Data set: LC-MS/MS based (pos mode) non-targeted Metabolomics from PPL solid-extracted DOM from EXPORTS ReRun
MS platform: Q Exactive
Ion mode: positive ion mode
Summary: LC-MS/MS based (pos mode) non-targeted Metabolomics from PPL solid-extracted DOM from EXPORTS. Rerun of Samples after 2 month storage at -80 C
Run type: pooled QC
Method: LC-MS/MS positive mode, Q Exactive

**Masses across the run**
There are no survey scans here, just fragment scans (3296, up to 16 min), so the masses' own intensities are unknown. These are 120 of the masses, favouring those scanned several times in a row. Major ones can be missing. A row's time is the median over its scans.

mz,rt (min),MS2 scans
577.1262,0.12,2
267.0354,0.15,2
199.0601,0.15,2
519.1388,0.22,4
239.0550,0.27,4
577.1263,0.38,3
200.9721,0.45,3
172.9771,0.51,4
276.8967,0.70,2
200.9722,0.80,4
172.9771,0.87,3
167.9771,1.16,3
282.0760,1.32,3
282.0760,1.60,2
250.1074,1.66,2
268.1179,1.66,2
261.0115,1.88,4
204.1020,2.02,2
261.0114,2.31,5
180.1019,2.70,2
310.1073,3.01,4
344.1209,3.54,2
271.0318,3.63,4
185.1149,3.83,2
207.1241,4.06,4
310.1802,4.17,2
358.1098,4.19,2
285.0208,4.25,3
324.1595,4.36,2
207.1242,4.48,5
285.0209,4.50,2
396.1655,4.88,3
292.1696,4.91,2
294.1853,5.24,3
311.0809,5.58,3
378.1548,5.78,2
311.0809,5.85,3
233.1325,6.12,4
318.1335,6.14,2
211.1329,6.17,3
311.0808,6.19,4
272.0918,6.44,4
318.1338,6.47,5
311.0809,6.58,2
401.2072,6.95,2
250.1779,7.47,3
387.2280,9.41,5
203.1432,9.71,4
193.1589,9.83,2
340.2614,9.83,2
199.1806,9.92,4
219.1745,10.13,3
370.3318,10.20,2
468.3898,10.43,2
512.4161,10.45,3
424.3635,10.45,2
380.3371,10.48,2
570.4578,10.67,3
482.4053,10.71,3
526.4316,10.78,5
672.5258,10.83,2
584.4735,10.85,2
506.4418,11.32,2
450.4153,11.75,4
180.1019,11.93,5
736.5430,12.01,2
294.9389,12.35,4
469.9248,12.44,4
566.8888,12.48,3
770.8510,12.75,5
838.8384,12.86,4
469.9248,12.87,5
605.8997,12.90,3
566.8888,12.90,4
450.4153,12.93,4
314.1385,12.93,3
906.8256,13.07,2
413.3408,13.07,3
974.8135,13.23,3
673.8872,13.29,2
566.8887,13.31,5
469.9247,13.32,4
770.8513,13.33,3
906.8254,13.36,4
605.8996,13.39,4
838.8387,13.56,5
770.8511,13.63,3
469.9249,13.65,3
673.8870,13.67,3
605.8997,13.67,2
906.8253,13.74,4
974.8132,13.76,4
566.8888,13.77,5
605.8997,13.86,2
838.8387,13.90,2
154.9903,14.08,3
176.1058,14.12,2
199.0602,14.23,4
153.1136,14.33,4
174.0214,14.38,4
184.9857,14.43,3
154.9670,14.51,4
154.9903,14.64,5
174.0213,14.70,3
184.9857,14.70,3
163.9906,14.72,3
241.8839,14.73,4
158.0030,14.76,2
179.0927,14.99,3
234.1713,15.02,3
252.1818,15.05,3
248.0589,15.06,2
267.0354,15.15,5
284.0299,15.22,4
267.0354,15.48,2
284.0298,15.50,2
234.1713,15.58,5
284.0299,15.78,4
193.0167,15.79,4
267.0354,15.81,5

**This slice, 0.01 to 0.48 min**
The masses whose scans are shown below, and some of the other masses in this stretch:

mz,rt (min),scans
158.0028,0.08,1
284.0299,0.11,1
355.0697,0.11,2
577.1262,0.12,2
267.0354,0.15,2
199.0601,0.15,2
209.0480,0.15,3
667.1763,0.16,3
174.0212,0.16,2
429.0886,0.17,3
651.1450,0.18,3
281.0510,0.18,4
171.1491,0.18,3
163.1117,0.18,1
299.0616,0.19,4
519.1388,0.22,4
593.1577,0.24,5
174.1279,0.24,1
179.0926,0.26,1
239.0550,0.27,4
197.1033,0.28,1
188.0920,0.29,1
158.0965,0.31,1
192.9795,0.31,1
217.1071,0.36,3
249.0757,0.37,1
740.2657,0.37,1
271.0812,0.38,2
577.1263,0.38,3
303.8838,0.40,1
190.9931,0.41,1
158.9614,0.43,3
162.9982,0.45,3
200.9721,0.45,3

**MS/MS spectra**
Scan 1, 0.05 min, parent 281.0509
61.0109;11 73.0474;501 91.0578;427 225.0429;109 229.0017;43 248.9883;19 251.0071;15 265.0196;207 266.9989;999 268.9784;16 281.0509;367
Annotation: Likely siloxane background ion. Estimated probability 0.95.

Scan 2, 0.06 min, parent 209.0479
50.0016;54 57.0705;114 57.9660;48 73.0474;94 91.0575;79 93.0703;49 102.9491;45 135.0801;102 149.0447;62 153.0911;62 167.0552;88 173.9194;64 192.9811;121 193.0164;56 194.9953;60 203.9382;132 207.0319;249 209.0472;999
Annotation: Likely siloxane background ion. Estimated probability 0.95.

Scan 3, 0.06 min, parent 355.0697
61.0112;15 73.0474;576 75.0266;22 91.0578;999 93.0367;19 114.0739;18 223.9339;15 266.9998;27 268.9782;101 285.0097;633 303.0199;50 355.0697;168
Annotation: Likely siloxane background ion. Estimated probability 0.95.

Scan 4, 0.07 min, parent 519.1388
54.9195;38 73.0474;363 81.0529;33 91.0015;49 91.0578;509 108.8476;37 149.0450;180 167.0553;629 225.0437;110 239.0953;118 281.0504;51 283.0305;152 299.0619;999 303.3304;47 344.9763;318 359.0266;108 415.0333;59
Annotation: Likely siloxane background ion. Estimated probability 0.95.

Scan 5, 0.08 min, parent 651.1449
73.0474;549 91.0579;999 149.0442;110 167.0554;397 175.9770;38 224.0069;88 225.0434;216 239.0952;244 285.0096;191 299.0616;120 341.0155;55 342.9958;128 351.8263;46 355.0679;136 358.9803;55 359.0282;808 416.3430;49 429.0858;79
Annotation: Likely siloxane background ion. Estimated probability 0.95.

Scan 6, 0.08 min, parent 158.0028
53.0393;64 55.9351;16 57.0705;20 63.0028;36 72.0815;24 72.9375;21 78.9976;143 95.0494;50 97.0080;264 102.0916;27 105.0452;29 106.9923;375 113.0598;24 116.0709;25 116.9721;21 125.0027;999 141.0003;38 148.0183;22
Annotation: No confident match or formula.

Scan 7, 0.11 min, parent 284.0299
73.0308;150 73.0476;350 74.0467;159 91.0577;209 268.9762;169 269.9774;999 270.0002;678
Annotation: Likely inorganic or metal-containing ion. A better scan would help confirm this. Estimated probability 0.78.

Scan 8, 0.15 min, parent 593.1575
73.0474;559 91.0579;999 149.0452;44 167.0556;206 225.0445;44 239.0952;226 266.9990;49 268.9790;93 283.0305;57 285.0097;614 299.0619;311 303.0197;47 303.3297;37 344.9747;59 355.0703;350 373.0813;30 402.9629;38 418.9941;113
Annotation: Likely siloxane background ion. Estimated probability 0.95.

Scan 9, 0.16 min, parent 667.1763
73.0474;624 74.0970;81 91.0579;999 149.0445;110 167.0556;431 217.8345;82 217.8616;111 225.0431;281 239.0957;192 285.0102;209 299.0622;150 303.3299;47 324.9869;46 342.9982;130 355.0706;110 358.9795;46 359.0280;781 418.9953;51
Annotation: Likely siloxane background ion. Estimated probability 0.95.

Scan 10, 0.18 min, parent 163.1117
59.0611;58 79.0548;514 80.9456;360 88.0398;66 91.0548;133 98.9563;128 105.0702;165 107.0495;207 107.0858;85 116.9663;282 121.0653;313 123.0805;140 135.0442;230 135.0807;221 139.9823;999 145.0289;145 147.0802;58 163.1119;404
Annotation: Ion formula probably C11H15O+. The call may need more than this one scan.

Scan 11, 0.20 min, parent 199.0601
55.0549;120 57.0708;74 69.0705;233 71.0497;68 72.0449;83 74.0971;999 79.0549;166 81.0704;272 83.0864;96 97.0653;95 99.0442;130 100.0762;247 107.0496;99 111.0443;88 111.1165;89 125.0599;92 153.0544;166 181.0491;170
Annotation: Ion formula C9H11O5+; adduct and structure open.

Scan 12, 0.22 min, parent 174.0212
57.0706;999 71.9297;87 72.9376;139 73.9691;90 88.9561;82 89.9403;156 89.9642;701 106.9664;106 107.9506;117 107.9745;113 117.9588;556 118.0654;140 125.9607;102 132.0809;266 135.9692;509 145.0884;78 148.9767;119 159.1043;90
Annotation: Likely inorganic or metal-containing ion. Estimated probability 0.80.

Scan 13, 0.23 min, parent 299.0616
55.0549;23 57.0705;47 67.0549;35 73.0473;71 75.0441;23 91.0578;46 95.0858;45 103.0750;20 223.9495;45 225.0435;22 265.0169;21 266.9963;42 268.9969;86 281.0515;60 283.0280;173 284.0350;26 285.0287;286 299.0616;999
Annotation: Likely metal adduct ion. Estimated probability 0.52.

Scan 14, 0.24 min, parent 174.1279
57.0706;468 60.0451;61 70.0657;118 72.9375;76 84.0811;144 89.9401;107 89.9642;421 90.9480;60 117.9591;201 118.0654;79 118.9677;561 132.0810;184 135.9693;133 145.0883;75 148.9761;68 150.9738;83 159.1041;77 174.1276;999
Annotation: Likely formula C12H15N ([M+H]+, ion C12H16N+).

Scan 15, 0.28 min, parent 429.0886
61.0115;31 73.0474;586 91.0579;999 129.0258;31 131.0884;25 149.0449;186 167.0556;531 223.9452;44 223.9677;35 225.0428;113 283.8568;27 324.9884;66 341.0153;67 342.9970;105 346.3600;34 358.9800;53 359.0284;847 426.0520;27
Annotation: Likely siloxane background ion. Estimated probability 0.95.

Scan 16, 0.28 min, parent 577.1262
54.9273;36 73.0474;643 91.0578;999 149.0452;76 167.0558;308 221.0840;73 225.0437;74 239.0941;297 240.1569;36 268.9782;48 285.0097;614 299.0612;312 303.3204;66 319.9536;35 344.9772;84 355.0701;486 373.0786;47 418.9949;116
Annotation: Likely siloxane background ion. Estimated probability 0.95.

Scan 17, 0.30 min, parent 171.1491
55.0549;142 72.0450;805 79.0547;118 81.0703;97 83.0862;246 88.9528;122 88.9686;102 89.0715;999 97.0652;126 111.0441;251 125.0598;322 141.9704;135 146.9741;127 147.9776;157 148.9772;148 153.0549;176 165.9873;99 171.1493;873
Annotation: Likely formula C9H18N2O ([M+H]+, ion C9H19N2O+). Estimated probability 0.84.
Peak formulas, by exact mass: 171.1493 C9H19N2O+ (precursor) | 97.0652 C6H9O+ (C3H10N2 lost) | 89.0715 C3H9N2O+ (C6H10 lost) | 83.0862 C6H11+ (C3H8N2O lost) | 81.0703 C6H9+ (C3H10N2O lost) | 79.0547 C6H7+ | 72.0450 C3H6NO+ (C6H13N lost) | 55.0549 C4H7+

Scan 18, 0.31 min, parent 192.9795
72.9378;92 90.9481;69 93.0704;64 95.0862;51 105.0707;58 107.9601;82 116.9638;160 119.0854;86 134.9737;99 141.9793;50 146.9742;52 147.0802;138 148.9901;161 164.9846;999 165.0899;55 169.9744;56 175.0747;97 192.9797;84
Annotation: Likely inorganic or metal-containing ion. Estimated probability 0.80.

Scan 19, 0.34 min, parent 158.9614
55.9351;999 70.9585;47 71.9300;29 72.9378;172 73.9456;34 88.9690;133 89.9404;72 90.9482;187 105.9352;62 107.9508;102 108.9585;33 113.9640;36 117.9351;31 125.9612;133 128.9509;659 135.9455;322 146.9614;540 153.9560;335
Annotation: Likely salt cluster ion. Estimated probability 0.80.

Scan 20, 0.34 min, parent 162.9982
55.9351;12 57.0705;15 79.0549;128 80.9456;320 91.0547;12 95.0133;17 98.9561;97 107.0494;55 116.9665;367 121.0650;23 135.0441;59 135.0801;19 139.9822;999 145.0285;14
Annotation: Likely inorganic or metal-containing ion. Estimated probability 0.80.

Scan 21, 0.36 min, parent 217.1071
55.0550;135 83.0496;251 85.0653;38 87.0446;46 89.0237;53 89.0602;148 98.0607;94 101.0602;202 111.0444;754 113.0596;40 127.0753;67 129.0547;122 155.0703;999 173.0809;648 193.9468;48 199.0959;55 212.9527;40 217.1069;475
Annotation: Tentatively Lactone G (AA-DEG), O=C1CCCCC(=O)OCCOCCO1 or a related isomer (C10H16O5, [M+H]+). Estimated probability 0.61.
Peak formulas, by exact mass: 217.1069 C10H17O5+ (precursor) | 173.0809 C8H13O4+ (C2H4O lost) | 155.0703 C8H11O3+ (C2H6O2 lost) | 129.0547 C6H9O3+ (C4H8O2 lost) | 127.0753 C7H11O2+ (C3H6O3 lost) | 113.0596 C6H9O2+ | 111.0444 C6H7O2+ | 101.0602 C5H9O2+ | 89.0602 C4H9O2+ | 89.0237 C3H5O3+ | 87.0446 C4H7O2+ | 83.0496 C5H7O+ | 55.0550 C4H7+
Possible structures for C10H16O5 [M+H]+ (probability): Lactone G (AA-DEG), O=C1CCCCC(=O)OCCOCCO1: 31% | something else: 69%

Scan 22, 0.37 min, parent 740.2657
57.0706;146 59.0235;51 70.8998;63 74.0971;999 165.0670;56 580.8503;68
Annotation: No confident match or formula.

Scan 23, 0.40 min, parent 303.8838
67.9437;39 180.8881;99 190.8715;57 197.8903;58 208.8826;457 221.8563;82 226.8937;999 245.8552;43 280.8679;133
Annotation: Likely inorganic or metal-containing ion. Estimated probability 0.80.

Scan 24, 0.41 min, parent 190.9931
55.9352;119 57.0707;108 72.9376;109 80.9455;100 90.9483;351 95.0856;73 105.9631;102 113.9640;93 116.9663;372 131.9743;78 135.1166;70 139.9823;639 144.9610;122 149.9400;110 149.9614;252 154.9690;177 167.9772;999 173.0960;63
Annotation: Likely inorganic or metal-containing ion. Estimated probability 0.80.

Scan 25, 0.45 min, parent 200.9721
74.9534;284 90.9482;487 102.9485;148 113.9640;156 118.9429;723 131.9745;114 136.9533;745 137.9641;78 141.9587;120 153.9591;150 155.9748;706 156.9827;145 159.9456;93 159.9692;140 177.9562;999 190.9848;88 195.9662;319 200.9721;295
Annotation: Likely inorganic or metal-containing ion. Estimated probability 0.80.

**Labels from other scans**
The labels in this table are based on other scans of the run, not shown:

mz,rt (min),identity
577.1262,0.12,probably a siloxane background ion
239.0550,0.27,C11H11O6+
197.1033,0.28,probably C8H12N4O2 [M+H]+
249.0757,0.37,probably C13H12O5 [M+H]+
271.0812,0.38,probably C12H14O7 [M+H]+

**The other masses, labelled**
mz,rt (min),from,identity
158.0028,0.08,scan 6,no label
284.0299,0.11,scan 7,probably an inorganic or metal-containing ion
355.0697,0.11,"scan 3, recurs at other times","probably a siloxane background ion (perhaps background, or a peak's tail)"
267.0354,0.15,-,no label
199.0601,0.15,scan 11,probably C9H11O5+
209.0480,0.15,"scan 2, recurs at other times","probably a siloxane background ion (perhaps background, or a peak's tail)"
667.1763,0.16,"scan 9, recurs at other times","probably a siloxane background ion (perhaps background, or a peak's tail)"
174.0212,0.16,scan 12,probably an inorganic or metal-containing ion
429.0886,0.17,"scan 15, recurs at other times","probably a siloxane background ion (perhaps background, or a peak's tail)"
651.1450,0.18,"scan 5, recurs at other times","probably a siloxane background ion (perhaps background, or a peak's tail)"
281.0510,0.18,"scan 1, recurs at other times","probably a siloxane background ion (perhaps background, or a peak's tail)"
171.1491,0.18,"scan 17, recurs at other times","probably C9H18N2O [M+H]+ (perhaps background, or a peak's tail)"
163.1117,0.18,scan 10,tentatively C11H15O+
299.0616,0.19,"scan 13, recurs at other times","probably a metal adduct ion (perhaps background, or a peak's tail)"
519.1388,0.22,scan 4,probably a siloxane background ion
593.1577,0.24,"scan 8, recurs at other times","probably a siloxane background ion (perhaps background, or a peak's tail)"
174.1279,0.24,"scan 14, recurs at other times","probably C12H15N [M+H]+ (perhaps background, or a peak's tail)"
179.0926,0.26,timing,probably [M+H-H2O]+ of the molecule that gives 197.1033 (C8H12N4O2)
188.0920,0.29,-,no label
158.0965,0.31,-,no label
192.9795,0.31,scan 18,probably an inorganic or metal-containing ion
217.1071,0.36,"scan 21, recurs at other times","tentatively Lactone G (AA-DEG) or an isomer, C10H16O5 [M+H]+, usually a lab contaminant (perhaps background, or a peak's tail)"
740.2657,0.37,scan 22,no label
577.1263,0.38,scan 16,probably a siloxane background ion
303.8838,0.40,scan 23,probably an inorganic or metal-containing ion
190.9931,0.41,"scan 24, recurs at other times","probably an inorganic or metal-containing ion (perhaps background, or a peak's tail)"
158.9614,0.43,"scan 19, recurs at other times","probably a salt cluster ion (perhaps background, or a peak's tail)"
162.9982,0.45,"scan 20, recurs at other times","probably an inorganic or metal-containing ion (perhaps background, or a peak's tail)"
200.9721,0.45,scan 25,probably an inorganic or metal-containing ion

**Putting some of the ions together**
- At 0.28 min, 2 masses probably come from one molecule, C8H12N4O2: 197.1033 [M+H]+ and 179.0926 [M+H-H2O]+.